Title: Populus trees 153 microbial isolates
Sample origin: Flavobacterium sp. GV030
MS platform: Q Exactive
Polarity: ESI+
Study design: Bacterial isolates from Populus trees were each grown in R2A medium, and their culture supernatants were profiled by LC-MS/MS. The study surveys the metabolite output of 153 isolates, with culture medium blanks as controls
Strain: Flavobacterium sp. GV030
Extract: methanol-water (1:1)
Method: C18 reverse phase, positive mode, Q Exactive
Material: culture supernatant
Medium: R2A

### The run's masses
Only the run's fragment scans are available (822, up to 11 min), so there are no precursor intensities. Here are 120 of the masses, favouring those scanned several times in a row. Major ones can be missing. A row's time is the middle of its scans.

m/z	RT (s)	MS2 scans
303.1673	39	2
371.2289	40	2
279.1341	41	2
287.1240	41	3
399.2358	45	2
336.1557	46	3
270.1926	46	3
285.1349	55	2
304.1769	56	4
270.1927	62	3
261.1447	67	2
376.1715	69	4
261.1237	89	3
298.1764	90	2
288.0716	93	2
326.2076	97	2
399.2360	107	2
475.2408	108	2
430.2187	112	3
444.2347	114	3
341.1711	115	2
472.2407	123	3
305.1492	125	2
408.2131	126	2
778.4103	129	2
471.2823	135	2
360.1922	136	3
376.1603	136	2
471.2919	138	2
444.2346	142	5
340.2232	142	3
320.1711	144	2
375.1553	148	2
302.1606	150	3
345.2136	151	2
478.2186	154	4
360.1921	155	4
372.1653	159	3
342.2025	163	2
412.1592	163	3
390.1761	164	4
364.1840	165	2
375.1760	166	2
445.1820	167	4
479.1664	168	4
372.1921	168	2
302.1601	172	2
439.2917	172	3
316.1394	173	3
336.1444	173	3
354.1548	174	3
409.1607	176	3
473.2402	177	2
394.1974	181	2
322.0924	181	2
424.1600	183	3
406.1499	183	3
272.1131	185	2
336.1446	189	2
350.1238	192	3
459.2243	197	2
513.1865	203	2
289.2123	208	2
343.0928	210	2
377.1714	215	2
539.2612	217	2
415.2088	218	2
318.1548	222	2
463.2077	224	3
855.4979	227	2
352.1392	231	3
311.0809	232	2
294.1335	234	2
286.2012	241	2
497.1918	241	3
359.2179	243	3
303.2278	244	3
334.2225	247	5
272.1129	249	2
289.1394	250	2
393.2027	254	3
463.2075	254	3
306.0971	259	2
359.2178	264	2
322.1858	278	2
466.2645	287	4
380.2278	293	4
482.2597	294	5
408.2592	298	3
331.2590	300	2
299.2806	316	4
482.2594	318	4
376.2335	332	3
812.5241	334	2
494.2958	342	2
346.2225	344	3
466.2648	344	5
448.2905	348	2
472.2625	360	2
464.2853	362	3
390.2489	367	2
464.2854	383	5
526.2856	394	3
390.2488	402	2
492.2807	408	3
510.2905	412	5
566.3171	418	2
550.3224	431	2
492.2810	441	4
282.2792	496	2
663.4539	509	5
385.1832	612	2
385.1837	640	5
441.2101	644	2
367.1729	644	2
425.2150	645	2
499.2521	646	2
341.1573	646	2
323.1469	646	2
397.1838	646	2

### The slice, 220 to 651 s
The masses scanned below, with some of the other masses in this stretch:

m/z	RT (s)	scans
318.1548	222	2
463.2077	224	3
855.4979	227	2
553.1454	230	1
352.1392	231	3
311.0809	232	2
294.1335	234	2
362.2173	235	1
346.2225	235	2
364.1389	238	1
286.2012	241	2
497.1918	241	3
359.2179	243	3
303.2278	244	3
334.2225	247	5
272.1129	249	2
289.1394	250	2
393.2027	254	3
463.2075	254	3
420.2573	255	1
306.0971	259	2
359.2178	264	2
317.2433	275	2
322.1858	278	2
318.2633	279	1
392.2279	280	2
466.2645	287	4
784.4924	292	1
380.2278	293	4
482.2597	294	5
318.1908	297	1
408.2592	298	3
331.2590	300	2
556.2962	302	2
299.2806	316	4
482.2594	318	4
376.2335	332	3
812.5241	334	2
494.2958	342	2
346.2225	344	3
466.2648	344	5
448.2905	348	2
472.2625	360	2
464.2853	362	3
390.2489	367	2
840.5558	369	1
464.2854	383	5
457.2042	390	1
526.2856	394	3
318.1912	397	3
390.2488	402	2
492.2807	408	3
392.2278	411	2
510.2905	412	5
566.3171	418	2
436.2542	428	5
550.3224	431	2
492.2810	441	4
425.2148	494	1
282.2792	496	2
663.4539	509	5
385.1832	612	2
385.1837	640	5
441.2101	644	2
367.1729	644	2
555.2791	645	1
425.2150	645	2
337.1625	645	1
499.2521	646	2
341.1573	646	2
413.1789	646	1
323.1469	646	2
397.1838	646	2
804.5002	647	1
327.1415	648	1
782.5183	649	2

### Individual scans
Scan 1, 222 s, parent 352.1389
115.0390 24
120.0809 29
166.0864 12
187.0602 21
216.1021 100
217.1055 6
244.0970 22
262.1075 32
Likely formula C17H21NO7 ([M+H]+, ion C17H22NO7+). Confidence 0.99. Class: Carboxylic acids and derivatives.
Annotated peaks:
  m/z 262.1075 C14H16NO4+
  m/z 244.0970 C14H14NO3+
  m/z 216.1021 C13H14NO2+
  m/z 187.0602 C8H11O5+
  m/z 166.0864 C9H12NO2+
  m/z 120.0809 C8H10N+
  m/z 115.0390 C5H7O3+

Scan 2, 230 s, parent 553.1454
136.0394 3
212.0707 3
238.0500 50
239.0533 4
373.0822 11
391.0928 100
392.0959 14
Mass differences fit C6H10O5 to 391.0928, C6H12O6 to 373.0822.

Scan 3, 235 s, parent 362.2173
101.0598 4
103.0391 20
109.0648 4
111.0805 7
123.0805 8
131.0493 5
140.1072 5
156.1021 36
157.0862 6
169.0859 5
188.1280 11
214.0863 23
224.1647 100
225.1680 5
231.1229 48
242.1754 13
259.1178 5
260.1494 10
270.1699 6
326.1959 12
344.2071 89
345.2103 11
Likely formula C17H31NO7 ([M+H]+, ion C17H32NO7+). Confidence 0.98.
Annotated peaks:
  m/z 344.2071 C17H30NO6+
  m/z 326.1959 C17H28NO5+
  m/z 270.1699 C14H24NO4+
  m/z 260.1494 C12H22NO5+
  m/z 259.1178 C12H19O6+
  m/z 242.1754 C13H24NO3+
  m/z 231.1229 C11H19O5+
  m/z 224.1647 C13H22NO2+
  m/z 188.1280 C9H18NO3+
  m/z 169.0859 C9H13O3+
  m/z 157.0862 C8H13O3+
  m/z 156.1021 C8H14NO2+
  m/z 140.1072 C8H14NO+
  m/z 131.0493 C9H7O+
  m/z 123.0805 C8H11O+
  m/z 111.0805 C7H11O+
  m/z 109.0648 C7H9O+
  m/z 103.0391 C4H7O3+
  m/z 101.0598 C5H9O2+

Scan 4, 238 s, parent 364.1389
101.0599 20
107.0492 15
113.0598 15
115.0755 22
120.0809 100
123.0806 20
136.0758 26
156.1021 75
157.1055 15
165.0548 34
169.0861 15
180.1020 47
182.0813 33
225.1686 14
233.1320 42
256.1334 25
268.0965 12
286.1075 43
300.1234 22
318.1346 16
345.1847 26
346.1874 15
Ion formula probably C18H22NO7+. Confidence 0.87.
Annotated peaks:
  m/z 318.1346 C17H20NO5+
  m/z 300.1234 C17H18NO4+
  m/z 286.1075 C16H16NO4+
  m/z 268.0965 C16H14NO3+
  m/z 256.1334 C16H18NO2+
  m/z 182.0813 C9H12NO3+
  m/z 180.1020 C10H14NO2+
  m/z 169.0861 C9H13O3+
  m/z 165.0548 C9H9O3+
  m/z 156.1021 C8H14NO2+
  m/z 136.0758 C8H10NO+
  m/z 123.0806 C8H11O+
  m/z 120.0809 C8H10N+
  m/z 115.0755 C6H11O2+
  m/z 113.0598 C6H9O2+
  m/z 107.0492 C7H7O+
  m/z 101.0599 C5H9O2+

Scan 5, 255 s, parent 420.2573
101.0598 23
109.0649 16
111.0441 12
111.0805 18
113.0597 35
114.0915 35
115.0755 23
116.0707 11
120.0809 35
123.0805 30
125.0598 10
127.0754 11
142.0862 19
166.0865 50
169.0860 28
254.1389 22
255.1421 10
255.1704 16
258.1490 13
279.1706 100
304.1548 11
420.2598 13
Small ions: 142.0862 C7H12NO2+, 127.0754 C7H11O2+, 125.0598 C7H9O2+, 123.0805 C8H11O+, 120.0809 C8H10N+, 116.0707 C5H10NO2+, 115.0755 C6H11O2+, 114.0915 C6H12NO+, 113.0597 C6H9O2+, 111.0805 C7H11O+, 111.0441 C6H7O2+, 109.0649 C7H9O+, 101.0598 C5H9O2+. Commonly read as 120.0809 (phenylalanine immonium), though other structures fit.

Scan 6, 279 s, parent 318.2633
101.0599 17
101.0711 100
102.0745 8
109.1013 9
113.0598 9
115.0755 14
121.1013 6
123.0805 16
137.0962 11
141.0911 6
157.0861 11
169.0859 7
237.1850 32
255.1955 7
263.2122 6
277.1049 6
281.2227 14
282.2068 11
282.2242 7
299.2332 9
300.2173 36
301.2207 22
Small ions: 115.0755 C6H11O2+, 113.0598 C6H9O2+, 109.1013 C8H13+, 101.0711 C4H9N2O+, 101.0599 C5H9O2+.

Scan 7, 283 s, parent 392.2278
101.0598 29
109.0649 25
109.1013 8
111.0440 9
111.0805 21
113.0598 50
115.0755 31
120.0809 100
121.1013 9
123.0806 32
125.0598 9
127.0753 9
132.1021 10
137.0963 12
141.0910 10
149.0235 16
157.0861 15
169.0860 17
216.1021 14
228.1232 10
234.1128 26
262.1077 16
Ion formula C18H34NO8+; adduct and structure open. A better scan would help confirm this. Confidence 0.91.
Annotated peaks:
  m/z 228.1232 C11H18NO4+
  m/z 169.0860 C9H13O3+
  m/z 157.0861 C8H13O3+
  m/z 149.0235 C8H5O3+
  m/z 141.0910 C8H13O2+
  m/z 137.0963 C9H13O+
  m/z 127.0753 C7H11O2+
  m/z 125.0598 C7H9O2+
  m/z 123.0806 C8H11O+
  m/z 121.1013 C9H13+
  m/z 115.0755 C6H11O2+
  m/z 113.0598 C6H9O2+
  m/z 111.0805 C7H11O+
  m/z 111.0440 C6H7O2+
  m/z 109.1013 C8H13+
  m/z 109.0649 C7H9O+
  m/z 101.0598 C5H9O2+

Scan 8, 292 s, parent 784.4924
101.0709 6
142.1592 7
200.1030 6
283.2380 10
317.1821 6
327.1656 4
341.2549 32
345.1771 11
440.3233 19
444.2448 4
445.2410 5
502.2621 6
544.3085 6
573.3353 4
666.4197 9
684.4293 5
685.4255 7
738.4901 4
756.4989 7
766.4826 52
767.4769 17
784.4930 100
Mass differences fit H2O to 766.4826, CO to 756.4989. Small ions: 142.1592 C9H20N+, 101.0709 C4H9N2O+.

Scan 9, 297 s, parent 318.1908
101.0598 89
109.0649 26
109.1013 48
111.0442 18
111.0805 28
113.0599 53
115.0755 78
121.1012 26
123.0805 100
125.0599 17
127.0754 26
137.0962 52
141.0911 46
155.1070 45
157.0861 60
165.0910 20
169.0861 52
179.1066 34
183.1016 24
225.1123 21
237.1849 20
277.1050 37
Likely formula C15H24O6 ([M+NH4]+, ion C15H28NO6+). Confidence 0.87.
Annotated peaks:
  m/z 225.1123 C12H17O4+
  m/z 183.1016 C10H15O3+
  m/z 169.0861 C9H13O3+
  m/z 165.0910 C10H13O2+
  m/z 157.0861 C8H13O3+
  m/z 155.1070 C9H15O2+
  m/z 141.0911 C8H13O2+
  m/z 137.0962 C9H13O+
  m/z 127.0754 C7H11O2+
  m/z 125.0599 C7H9O2+
  m/z 123.0805 C8H11O+
  m/z 121.1012 C9H13+
  m/z 115.0755 C6H11O2+
  m/z 113.0599 C6H9O2+
  m/z 111.0805 C7H11O+
  m/z 111.0442 C6H7O2+
  m/z 109.1013 C8H13+
  m/z 109.0649 C7H9O+
  m/z 101.0598 C5H9O2+

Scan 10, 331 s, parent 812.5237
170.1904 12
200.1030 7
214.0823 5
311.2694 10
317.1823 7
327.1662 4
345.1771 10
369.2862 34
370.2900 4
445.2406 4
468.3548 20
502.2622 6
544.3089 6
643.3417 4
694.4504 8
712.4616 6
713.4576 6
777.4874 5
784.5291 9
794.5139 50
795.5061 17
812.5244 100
Mass differences fit H2O to 794.5139, CO to 784.5291. Small ions: 170.1904 C11H24N+.

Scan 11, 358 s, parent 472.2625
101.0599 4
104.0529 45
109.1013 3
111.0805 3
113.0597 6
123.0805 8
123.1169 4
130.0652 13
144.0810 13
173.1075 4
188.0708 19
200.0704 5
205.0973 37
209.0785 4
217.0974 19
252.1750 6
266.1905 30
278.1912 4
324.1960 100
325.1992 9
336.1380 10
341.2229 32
Formula candidates: C26H38N3O3S+ 0.35. Small ions: 144.0810 C10H10N+, 130.0652 C9H8N+, 123.0805 C8H11O+, 113.0597 C6H9O2+.

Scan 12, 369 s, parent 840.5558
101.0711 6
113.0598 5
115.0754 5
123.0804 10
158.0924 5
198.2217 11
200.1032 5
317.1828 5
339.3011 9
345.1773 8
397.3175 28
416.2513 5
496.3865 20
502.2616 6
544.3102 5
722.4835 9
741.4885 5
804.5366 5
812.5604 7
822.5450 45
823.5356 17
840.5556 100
Mass differences fit H2O to 822.5450, CO to 812.5604, 2 H2O to 804.5366. Small ions: 158.0924 C6H12N3O2+, 123.0804 C8H11O+, 115.0754 C6H11O2+, 113.0598 C6H9O2+, 101.0711 C4H9N2O+.

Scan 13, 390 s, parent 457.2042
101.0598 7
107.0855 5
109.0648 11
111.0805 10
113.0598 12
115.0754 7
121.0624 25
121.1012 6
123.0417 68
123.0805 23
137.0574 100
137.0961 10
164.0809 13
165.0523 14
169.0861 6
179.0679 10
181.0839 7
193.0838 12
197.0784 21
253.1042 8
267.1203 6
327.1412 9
Likely formula C20H34O10 ([M+Na]+, ion C20H34NaO10+). Confidence 0.80.
Annotated peaks:
  m/z 327.1412 C14H24NaO7+
  m/z 267.1203 C12H20NaO5+
  m/z 253.1042 C11H18NaO5+
  m/z 197.0784 C8H14NaO4+
  m/z 193.0838 C9H14NaO3+
  m/z 181.0839 C8H14NaO3+
  m/z 179.0679 C8H12NaO3+
  m/z 169.0861 C9H13O3+
  m/z 165.0523 C7H10NaO3+
  m/z 137.0961 C9H13O+
  m/z 137.0574 C6H10NaO2+
  m/z 123.0805 C8H11O+
  m/z 123.0417 C5H8NaO2+
  m/z 121.1012 C9H13+
  m/z 121.0624 C6H10NaO+
  m/z 115.0754 C6H11O2+
  m/z 113.0598 C6H9O2+
  m/z 111.0805 C7H11O+
  m/z 109.0648 C7H9O+
  m/z 107.0855 C8H11+
  m/z 101.0598 C5H9O2+

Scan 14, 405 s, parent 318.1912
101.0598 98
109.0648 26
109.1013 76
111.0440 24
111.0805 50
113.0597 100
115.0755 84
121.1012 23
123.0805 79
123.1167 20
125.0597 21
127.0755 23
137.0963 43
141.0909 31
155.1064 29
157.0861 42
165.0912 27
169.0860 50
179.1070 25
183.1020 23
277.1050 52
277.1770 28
Likely formula C15H24O6 ([M+NH4]+, ion C15H28NO6+). Confidence 0.88.
Annotated peaks:
  m/z 183.1020 C10H15O3+
  m/z 169.0860 C9H13O3+
  m/z 165.0912 C10H13O2+
  m/z 157.0861 C8H13O3+
  m/z 155.1064 C9H15O2+
  m/z 141.0909 C8H13O2+
  m/z 137.0963 C9H13O+
  m/z 127.0755 C7H11O2+
  m/z 125.0597 C7H9O2+
  m/z 123.1167 C9H15+
  m/z 123.0805 C8H11O+
  m/z 121.1012 C9H13+
  m/z 115.0755 C6H11O2+
  m/z 113.0597 C6H9O2+
  m/z 111.0805 C7H11O+
  m/z 111.0440 C6H7O2+
  m/z 109.1013 C8H13+
  m/z 109.0648 C7H9O+
  m/z 101.0598 C5H9O2+

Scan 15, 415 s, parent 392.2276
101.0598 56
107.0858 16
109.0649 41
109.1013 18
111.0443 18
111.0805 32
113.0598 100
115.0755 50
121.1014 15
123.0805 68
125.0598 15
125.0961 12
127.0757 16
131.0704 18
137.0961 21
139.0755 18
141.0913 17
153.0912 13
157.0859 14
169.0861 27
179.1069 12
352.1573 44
Likely formula C18H30O8 ([M+NH4]+, ion C18H34NO8+). Confidence 0.90.
Annotated peaks:
  m/z 179.1069 C11H15O2+
  m/z 169.0861 C9H13O3+
  m/z 157.0859 C8H13O3+
  m/z 153.0912 C9H13O2+
  m/z 141.0913 C8H13O2+
  m/z 139.0755 C8H11O2+
  m/z 137.0961 C9H13O+
  m/z 131.0704 C6H11O3+
  m/z 127.0757 C7H11O2+
  m/z 125.0961 C8H13O+
  m/z 125.0598 C7H9O2+
  m/z 123.0805 C8H11O+
  m/z 121.1014 C9H13+
  m/z 115.0755 C6H11O2+
  m/z 113.0598 C6H9O2+
  m/z 111.0805 C7H11O+
  m/z 111.0443 C6H7O2+
  m/z 109.1013 C8H13+
  m/z 109.0649 C7H9O+
  m/z 107.0858 C8H11+
  m/z 101.0598 C5H9O2+

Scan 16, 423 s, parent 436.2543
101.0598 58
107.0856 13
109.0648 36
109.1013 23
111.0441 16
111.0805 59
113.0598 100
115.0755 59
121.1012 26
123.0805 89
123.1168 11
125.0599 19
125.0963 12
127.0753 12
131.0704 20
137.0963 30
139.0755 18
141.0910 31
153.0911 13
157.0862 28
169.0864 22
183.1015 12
Likely formula C20H34O9 ([M+NH4]+, ion C20H38NO9+). Confidence 0.91.
Annotated peaks:
  m/z 183.1015 C10H15O3+
  m/z 169.0864 C9H13O3+
  m/z 157.0862 C8H13O3+
  m/z 153.0911 C9H13O2+
  m/z 141.0910 C8H13O2+
  m/z 139.0755 C8H11O2+
  m/z 137.0963 C9H13O+
  m/z 131.0704 C6H11O3+
  m/z 127.0753 C7H11O2+
  m/z 125.0963 C8H13O+
  m/z 125.0599 C7H9O2+
  m/z 123.1168 C9H15+
  m/z 123.0805 C8H11O+
  m/z 121.1012 C9H13+
  m/z 115.0755 C6H11O2+
  m/z 113.0598 C6H9O2+
  m/z 111.0805 C7H11O+
  m/z 111.0441 C6H7O2+
  m/z 109.1013 C8H13+
  m/z 109.0648 C7H9O+
  m/z 107.0856 C8H11+
  m/z 101.0598 C5H9O2+

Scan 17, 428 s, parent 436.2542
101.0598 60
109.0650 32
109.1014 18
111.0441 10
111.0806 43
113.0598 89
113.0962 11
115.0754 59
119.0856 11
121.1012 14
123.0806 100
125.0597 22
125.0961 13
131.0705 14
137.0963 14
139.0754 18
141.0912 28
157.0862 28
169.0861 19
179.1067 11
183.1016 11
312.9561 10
Likely formula C20H34O9 ([M+NH4]+, ion C20H38NO9+). Confidence 0.91.
Annotated peaks:
  m/z 183.1016 C10H15O3+
  m/z 179.1067 C11H15O2+
  m/z 169.0861 C9H13O3+
  m/z 157.0862 C8H13O3+
  m/z 141.0912 C8H13O2+
  m/z 139.0754 C8H11O2+
  m/z 137.0963 C9H13O+
  m/z 131.0705 C6H11O3+
  m/z 125.0961 C8H13O+
  m/z 125.0597 C7H9O2+
  m/z 123.0806 C8H11O+
  m/z 121.1012 C9H13+
  m/z 119.0856 C9H11+
  m/z 115.0754 C6H11O2+
  m/z 113.0962 C7H13O+
  m/z 113.0598 C6H9O2+
  m/z 111.0806 C7H11O+
  m/z 111.0441 C6H7O2+
  m/z 109.1014 C8H13+
  m/z 109.0650 C7H9O+
  m/z 101.0598 C5H9O2+

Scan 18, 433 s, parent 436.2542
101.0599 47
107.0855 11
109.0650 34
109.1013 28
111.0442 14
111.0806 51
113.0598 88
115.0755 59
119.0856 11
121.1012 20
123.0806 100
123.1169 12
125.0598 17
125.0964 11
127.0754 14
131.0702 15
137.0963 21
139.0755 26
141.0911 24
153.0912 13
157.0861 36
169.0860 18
Likely formula C20H34O9 ([M+NH4]+, ion C20H38NO9+). Confidence 0.91.
Annotated peaks:
  m/z 169.0860 C9H13O3+
  m/z 157.0861 C8H13O3+
  m/z 153.0912 C9H13O2+
  m/z 141.0911 C8H13O2+
  m/z 139.0755 C8H11O2+
  m/z 137.0963 C9H13O+
  m/z 131.0702 C6H11O3+
  m/z 127.0754 C7H11O2+
  m/z 125.0964 C8H13O+
  m/z 125.0598 C7H9O2+
  m/z 123.1169 C9H15+
  m/z 123.0806 C8H11O+
  m/z 121.1012 C9H13+
  m/z 119.0856 C9H11+
  m/z 115.0755 C6H11O2+
  m/z 113.0598 C6H9O2+
  m/z 111.0806 C7H11O+
  m/z 111.0442 C6H7O2+
  m/z 109.1013 C8H13+
  m/z 109.0650 C7H9O+
  m/z 107.0855 C8H11+
  m/z 101.0599 C5H9O2+

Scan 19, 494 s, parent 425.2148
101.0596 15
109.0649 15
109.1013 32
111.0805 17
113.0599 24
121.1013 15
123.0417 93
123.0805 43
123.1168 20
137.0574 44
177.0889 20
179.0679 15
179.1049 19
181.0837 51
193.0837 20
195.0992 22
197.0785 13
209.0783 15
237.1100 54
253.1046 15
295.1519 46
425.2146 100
Likely formula C20H34O8 ([M+Na]+, ion C20H34NaO8+). Confidence 0.87.
Annotated peaks:
  m/z 425.2146 C20H34NaO8+ precursor
  m/z 295.1519 C14H24NaO5+
  m/z 253.1046 C11H18NaO5+
  m/z 237.1100 C11H18NaO4+
  m/z 209.0783 C9H14NaO4+
  m/z 197.0785 C8H14NaO4+
  m/z 195.0992 C9H16NaO3+
  m/z 193.0837 C9H14NaO3+
  m/z 181.0837 C8H14NaO3+
  m/z 179.1049 C9H16NaO2+
  m/z 179.0679 C8H12NaO3+
  m/z 177.0889 C9H14NaO2+
  m/z 137.0574 C6H10NaO2+
  m/z 123.1168 C9H15+
  m/z 123.0805 C8H11O+
  m/z 123.0417 C5H8NaO2+
  m/z 121.1013 C9H13+
  m/z 113.0599 C6H9O2+
  m/z 111.0805 C7H11O+
  m/z 109.1013 C8H13+
  m/z 109.0649 C7H9O+
  m/z 101.0596 C5H9O2+

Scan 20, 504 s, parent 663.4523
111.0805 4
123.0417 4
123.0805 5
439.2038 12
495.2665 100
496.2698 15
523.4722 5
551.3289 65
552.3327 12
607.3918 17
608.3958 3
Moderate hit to Tris(2,4-di-tert-butylphenyl)phosphate, CC(C)(C)c1ccc(OP(=O)(Oc2ccc(C(C)(C)C)cc2C(C)(C)C)Oc2ccc(C(C)(C)C)cc2C(C)(C)C)c(C(C)(C)C)c1; C42H63O4P as [M+H]+. The formula is firmer than the structure.
Annotated peaks:
  m/z 607.3918 C38H56O4P+
  m/z 551.3289 C34H48O4P+
  m/z 495.2665 C30H40O4P+
  m/z 439.2038 C26H32O4P+

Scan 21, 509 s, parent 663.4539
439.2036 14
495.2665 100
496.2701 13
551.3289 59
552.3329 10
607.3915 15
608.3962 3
Tris(2,4-di-tert-butylphenyl)phosphate, C42H63O4P, [M+H]+, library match (level 2). SMILES CC(C)(C)c1ccc(OP(=O)(Oc2ccc(C(C)(C)C)cc2C(C)(C)C)Oc2ccc(C(C)(C)C)cc2C(C)(C)C)c(C(C)(C)C)c1.
Annotated peaks:
  m/z 607.3915 C38H56O4P+
  m/z 551.3289 C34H48O4P+
  m/z 495.2665 C30H40O4P+
  m/z 439.2036 C26H32O4P+

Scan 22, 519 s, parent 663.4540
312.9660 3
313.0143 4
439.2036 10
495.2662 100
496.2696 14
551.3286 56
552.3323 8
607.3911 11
Tris(2,4-di-tert-butylphenyl)phosphate, C42H63O4P, [M+H]+, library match (level 2). SMILES CC(C)(C)c1ccc(OP(=O)(Oc2ccc(C(C)(C)C)cc2C(C)(C)C)Oc2ccc(C(C)(C)C)cc2C(C)(C)C)c(C(C)(C)C)c1.
Annotated peaks:
  m/z 607.3911 C38H56O4P+
  m/z 551.3286 C34H48O4P+
  m/z 495.2662 C30H40O4P+
  m/z 439.2036 C26H32O4P+

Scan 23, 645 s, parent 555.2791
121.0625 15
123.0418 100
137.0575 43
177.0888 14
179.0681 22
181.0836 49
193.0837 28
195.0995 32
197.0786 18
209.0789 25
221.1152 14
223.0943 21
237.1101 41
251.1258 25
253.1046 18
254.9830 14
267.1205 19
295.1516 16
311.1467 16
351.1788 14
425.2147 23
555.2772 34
Likely formula C26H44O11 ([M+Na]+, ion C26H44NaO11+). Confidence 0.83.
Annotated peaks:
  m/z 555.2772 C26H44NaO11+ precursor
  m/z 425.2147 C20H34NaO8+
  m/z 351.1788 C17H28NaO6+
  m/z 311.1467 C14H24NaO6+
  m/z 295.1516 C14H24NaO5+
  m/z 267.1205 C12H20NaO5+
  m/z 253.1046 C11H18NaO5+
  m/z 251.1258 C12H20NaO4+
  m/z 237.1101 C11H18NaO4+
  m/z 223.0943 C10H16NaO4+
  m/z 221.1152 C11H18NaO3+
  m/z 209.0789 C9H14NaO4+
  m/z 197.0786 C8H14NaO4+
  m/z 195.0995 C9H16NaO3+
  m/z 193.0837 C9H14NaO3+
  m/z 181.0836 C8H14NaO3+
  m/z 179.0681 C8H12NaO3+
  m/z 177.0888 C9H14NaO2+
  m/z 137.0575 C6H10NaO2+
  m/z 123.0418 C5H8NaO2+
  m/z 121.0625 C6H10NaO+

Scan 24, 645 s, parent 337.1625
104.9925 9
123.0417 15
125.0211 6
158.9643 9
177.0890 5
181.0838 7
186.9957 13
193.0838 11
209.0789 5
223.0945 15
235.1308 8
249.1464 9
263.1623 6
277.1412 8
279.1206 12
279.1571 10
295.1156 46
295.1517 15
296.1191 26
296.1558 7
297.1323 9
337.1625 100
Ion formula probably C16H26NaO6+. Confidence 0.72.
Annotated peaks:
  m/z 337.1625 C16H26NaO6+ precursor
  m/z 295.1517 C14H24NaO5+
  m/z 295.1156 C13H20NaO6+
  m/z 279.1571 C14H24NaO4+
  m/z 279.1206 C13H20NaO5+
  m/z 277.1412 C14H22NaO4+
  m/z 263.1623 C14H24NaO3+
  m/z 249.1464 C13H22NaO3+
  m/z 235.1308 C12H20NaO3+
  m/z 223.0945 C10H16NaO4+
  m/z 209.0789 C9H14NaO4+
  m/z 193.0838 C9H14NaO3+
  m/z 181.0838 C8H14NaO3+
  m/z 177.0890 C9H14NaO2+
  m/z 125.0211 C4H6NaO3+
  m/z 123.0417 C5H8NaO2+

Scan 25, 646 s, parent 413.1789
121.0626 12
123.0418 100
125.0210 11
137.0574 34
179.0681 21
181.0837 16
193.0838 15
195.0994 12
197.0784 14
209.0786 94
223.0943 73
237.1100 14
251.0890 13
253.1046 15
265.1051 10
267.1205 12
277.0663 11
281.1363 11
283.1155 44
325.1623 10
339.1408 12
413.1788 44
Likely formula C18H30O9 ([M+Na]+, ion C18H30NaO9+). Confidence 0.82.
Annotated peaks:
  m/z 413.1788 C18H30NaO9+ precursor
  m/z 339.1408 C15H24NaO7+
  m/z 325.1623 C15H26NaO6+
  m/z 283.1155 C12H20NaO6+
  m/z 281.1363 C13H22NaO5+
  m/z 267.1205 C12H20NaO5+
  m/z 265.1051 C12H18NaO5+
  m/z 253.1046 C11H18NaO5+
  m/z 251.0890 C11H16NaO5+
  m/z 237.1100 C11H18NaO4+
  m/z 223.0943 C10H16NaO4+
  m/z 209.0786 C9H14NaO4+
  m/z 197.0784 C8H14NaO4+
  m/z 195.0994 C9H16NaO3+
  m/z 193.0838 C9H14NaO3+
  m/z 181.0837 C8H14NaO3+
  m/z 179.0681 C8H12NaO3+
  m/z 137.0574 C6H10NaO2+
  m/z 125.0210 C4H6NaO3+
  m/z 123.0418 C5H8NaO2+
  m/z 121.0626 C6H10NaO+

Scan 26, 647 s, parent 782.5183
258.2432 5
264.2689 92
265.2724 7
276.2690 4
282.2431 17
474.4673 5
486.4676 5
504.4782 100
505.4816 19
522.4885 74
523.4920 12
Lipid PI-Cer 33:1;O3 (C39H76NO12P, [M+H]+); chains and positions are not fixed. Confidence 0.94.
Annotated peaks:
  m/z 522.4885 C33H64NO3+
  m/z 504.4782 C33H62NO2+
  m/z 486.4676 C33H60NO+
  m/z 474.4673 C32H60NO+
  m/z 282.2431 C17H32NO2+
  m/z 276.2690 C19H34N+
  m/z 264.2689 C18H34N+
  m/z 258.2432 C15H32NO2+

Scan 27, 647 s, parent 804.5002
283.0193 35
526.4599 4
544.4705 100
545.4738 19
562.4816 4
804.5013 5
Appears at about the same time as scan 26, and the two masses fit one molecule, C39H76NO12P, as [M+H]+ there and [M+Na]+ here. Probably PI-Cer 33:1;O3, C39H76NO12P, as [M+Na]+. This ion alone may not settle the call. Confidence 0.86.
Annotated peaks:
  m/z 804.5013 C39H76NNaO12P+ precursor
  m/z 544.4705 C33H63NNaO3+
  m/z 283.0193 C6H13NaO9P+

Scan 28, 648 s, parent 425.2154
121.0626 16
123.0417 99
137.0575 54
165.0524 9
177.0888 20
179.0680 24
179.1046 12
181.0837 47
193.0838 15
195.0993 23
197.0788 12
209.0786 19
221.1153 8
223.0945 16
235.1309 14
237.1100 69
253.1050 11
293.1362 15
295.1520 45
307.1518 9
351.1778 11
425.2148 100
Likely formula C20H34O8 ([M+Na]+, ion C20H34NaO8+). Confidence 0.93.
Annotated peaks:
  m/z 425.2148 C20H34NaO8+ precursor
  m/z 351.1778 C17H28NaO6+
  m/z 307.1518 C15H24NaO5+
  m/z 295.1520 C14H24NaO5+
  m/z 293.1362 C14H22NaO5+
  m/z 253.1050 C11H18NaO5+
  m/z 237.1100 C11H18NaO4+
  m/z 235.1309 C12H20NaO3+
  m/z 223.0945 C10H16NaO4+
  m/z 221.1153 C11H18NaO3+
  m/z 209.0786 C9H14NaO4+
  m/z 197.0788 C8H14NaO4+
  m/z 195.0993 C9H16NaO3+
  m/z 193.0838 C9H14NaO3+
  m/z 181.0837 C8H14NaO3+
  m/z 179.1046 C9H16NaO2+
  m/z 179.0680 C8H12NaO3+
  m/z 177.0888 C9H14NaO2+
  m/z 165.0524 C7H10NaO3+
  m/z 137.0575 C6H10NaO2+
  m/z 123.0417 C5H8NaO2+
  m/z 121.0626 C6H10NaO+

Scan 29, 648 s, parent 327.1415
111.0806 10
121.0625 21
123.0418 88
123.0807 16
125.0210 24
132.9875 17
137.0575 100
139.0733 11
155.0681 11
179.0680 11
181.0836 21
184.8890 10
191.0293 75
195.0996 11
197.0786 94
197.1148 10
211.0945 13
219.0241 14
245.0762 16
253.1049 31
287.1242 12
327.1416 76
Likely formula C14H24O7 ([M+Na]+, ion C14H24NaO7+). Confidence 0.75.
Annotated peaks:
  m/z 327.1416 C14H24NaO7+ precursor
  m/z 253.1049 C11H18NaO5+
  m/z 211.0945 C9H16NaO4+
  m/z 197.1148 C9H18NaO3+
  m/z 197.0786 C8H14NaO4+
  m/z 195.0996 C9H16NaO3+
  m/z 181.0836 C8H14NaO3+
  m/z 179.0680 C8H12NaO3+
  m/z 155.0681 C6H12NaO3+
  m/z 139.0733 C6H12NaO2+
  m/z 137.0575 C6H10NaO2+
  m/z 125.0210 C4H6NaO3+
  m/z 123.0807 C8H11O+
  m/z 123.0418 C5H8NaO2+
  m/z 121.0625 C6H10NaO+
  m/z 111.0806 C7H11O+

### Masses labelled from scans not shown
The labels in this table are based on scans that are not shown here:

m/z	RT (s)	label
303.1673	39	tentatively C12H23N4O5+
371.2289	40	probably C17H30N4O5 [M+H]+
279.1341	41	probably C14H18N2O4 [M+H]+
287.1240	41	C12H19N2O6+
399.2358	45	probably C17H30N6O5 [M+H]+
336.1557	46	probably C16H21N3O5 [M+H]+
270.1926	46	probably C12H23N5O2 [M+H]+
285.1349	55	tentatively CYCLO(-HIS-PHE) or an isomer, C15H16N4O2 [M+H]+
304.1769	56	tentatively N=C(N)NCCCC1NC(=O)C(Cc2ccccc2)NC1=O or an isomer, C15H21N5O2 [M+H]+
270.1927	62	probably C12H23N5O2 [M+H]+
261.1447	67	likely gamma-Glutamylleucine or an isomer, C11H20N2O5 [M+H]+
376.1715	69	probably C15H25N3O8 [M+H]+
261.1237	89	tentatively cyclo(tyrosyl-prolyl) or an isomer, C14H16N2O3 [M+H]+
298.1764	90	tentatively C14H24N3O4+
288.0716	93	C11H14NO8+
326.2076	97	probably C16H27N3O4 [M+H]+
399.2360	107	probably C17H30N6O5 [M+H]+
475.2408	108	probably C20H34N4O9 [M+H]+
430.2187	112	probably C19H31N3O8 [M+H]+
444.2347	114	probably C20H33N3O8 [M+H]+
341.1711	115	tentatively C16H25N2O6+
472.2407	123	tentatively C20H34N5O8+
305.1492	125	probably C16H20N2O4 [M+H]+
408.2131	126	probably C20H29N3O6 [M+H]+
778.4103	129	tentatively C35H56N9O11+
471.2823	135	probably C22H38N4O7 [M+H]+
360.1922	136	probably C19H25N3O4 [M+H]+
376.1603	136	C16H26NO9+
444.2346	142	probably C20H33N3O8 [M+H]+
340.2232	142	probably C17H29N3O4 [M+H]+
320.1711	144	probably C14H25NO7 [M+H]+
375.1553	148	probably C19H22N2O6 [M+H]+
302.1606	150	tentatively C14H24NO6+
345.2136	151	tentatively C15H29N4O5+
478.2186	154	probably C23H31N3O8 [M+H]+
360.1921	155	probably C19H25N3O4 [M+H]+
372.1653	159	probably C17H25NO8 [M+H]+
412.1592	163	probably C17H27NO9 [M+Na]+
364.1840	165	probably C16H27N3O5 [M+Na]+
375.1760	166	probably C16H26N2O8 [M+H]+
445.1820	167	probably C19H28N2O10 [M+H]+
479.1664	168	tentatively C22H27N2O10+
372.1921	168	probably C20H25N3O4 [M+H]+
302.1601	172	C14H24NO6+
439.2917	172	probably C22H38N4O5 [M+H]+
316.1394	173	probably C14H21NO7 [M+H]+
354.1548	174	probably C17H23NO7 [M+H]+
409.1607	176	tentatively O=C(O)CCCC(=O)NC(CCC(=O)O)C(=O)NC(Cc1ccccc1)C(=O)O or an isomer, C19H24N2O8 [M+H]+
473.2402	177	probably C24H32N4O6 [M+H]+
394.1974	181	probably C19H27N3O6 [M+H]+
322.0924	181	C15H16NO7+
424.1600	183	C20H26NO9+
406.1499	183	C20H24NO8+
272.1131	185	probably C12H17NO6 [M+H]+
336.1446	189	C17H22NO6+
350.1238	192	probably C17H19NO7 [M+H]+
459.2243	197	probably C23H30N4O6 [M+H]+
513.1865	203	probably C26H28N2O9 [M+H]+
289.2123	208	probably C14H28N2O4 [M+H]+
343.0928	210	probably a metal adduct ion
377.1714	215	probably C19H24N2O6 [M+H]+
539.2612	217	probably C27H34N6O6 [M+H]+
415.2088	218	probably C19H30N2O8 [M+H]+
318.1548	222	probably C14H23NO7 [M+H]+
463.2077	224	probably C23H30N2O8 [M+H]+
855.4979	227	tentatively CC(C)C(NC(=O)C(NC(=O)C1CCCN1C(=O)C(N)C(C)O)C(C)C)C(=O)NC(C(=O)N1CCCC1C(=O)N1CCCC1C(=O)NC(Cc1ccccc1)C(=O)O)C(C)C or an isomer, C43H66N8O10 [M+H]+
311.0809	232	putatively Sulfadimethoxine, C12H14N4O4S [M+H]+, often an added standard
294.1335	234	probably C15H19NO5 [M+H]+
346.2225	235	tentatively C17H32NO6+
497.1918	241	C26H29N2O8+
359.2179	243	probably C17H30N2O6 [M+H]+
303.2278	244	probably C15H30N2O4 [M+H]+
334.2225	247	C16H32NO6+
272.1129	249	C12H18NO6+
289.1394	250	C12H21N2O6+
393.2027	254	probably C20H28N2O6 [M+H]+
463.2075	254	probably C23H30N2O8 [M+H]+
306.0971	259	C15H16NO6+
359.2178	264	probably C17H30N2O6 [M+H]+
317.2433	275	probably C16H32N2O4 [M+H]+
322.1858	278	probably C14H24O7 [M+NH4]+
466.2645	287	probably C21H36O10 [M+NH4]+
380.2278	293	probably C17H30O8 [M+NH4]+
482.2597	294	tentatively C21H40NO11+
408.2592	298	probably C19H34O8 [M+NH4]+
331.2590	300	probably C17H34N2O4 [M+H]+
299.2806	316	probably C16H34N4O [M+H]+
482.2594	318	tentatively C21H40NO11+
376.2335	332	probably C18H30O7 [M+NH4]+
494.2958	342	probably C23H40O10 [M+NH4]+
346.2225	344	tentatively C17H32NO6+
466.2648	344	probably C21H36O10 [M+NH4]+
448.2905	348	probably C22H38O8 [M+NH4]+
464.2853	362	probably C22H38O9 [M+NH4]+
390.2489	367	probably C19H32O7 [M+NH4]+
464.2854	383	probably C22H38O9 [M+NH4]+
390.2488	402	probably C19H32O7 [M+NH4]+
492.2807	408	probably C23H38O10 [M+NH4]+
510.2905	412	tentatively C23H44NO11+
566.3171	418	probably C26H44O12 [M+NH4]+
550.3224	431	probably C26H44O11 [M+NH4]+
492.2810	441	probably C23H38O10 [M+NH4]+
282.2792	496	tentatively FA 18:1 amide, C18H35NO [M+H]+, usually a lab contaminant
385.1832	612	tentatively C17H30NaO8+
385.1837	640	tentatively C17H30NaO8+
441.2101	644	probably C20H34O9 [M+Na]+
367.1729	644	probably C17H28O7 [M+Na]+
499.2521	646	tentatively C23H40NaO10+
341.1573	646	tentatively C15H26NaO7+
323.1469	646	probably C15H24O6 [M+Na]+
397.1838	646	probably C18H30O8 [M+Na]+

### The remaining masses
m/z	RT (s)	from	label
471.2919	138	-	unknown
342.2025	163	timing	probably [M+H]+ of the molecule that gives 364.1840 (C16H27N3O5)
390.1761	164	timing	probably [M+H]+ of the molecule that gives 412.1592 (C17H27NO9)
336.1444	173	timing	probably [M+H-H2O]+ of the molecule that gives 354.1548 (C17H23NO7)
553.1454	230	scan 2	unknown
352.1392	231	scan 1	probably C17H21NO7 [M+H]+
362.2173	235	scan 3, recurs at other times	probably C17H31NO7 [M+H]+ (perhaps background, or a peak's tail)
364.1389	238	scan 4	tentatively C18H22NO7+
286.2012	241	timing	probably [M+H-NH3]+ of the molecule that gives 303.2278 (C15H30N2O4)
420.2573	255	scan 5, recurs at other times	unknown (perhaps background, or a peak's tail)
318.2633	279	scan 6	unknown
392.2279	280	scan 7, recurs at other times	probably C18H34NO8+ (perhaps background, or a peak's tail)
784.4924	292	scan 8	unknown
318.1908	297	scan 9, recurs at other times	probably C15H24O6 [M+NH4]+ (perhaps background, or a peak's tail)
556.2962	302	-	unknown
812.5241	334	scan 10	unknown
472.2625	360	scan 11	unknown
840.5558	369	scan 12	unknown
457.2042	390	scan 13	probably C20H34O10 [M+Na]+
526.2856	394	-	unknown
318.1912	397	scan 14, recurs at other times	probably C15H24O6 [M+NH4]+ (perhaps background, or a peak's tail)
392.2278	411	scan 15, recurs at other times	probably C18H30O8 [M+NH4]+ (perhaps background, or a peak's tail)
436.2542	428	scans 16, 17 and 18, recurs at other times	probably C20H34O9 [M+NH4]+ (perhaps background, or a peak's tail)
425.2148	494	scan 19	probably C20H34O8 [M+Na]+
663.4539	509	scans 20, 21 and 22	putatively Tris(2,4-di-tert-butylphenyl)phosphate, C42H63O4P [M+H]+, usually a lab contaminant
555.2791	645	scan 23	probably C26H44O11 [M+Na]+
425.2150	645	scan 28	probably C20H34O8 [M+Na]+
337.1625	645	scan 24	tentatively C16H26NaO6+
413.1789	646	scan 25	probably C18H30O9 [M+Na]+
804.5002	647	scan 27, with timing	probably [M+Na]+ of the molecule that gives 782.5183 (PI-Cer 33:1;O3)
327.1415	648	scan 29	probably C14H24O7 [M+Na]+
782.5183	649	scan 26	PI-Cer 33:1;O3, C39H76NO12P [M+H]+

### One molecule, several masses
- At 163 s, 2 masses probably come from one molecule, C17H27NO9: 412.1592 [M+Na]+ and 390.1761 [M+H]+.
- At 165 s, 2 masses probably come from one molecule, C16H27N3O5: 364.1840 [M+Na]+ and 342.2025 [M+H]+.
- At 174 s, 2 masses probably come from one molecule, C17H23NO7: 354.1548 [M+H]+ and 336.1444 [M+H-H2O]+.
- At 244 s, 2 masses probably come from one molecule, C15H30N2O4: 303.2278 [M+H]+ and 286.2012 [M+H-NH3]+.
- At 649 s, 2 masses probably come from one molecule, PI-Cer 33:1;O3 (C39H76NO12P): 782.5183 [M+H]+ and 804.5002 [M+Na]+.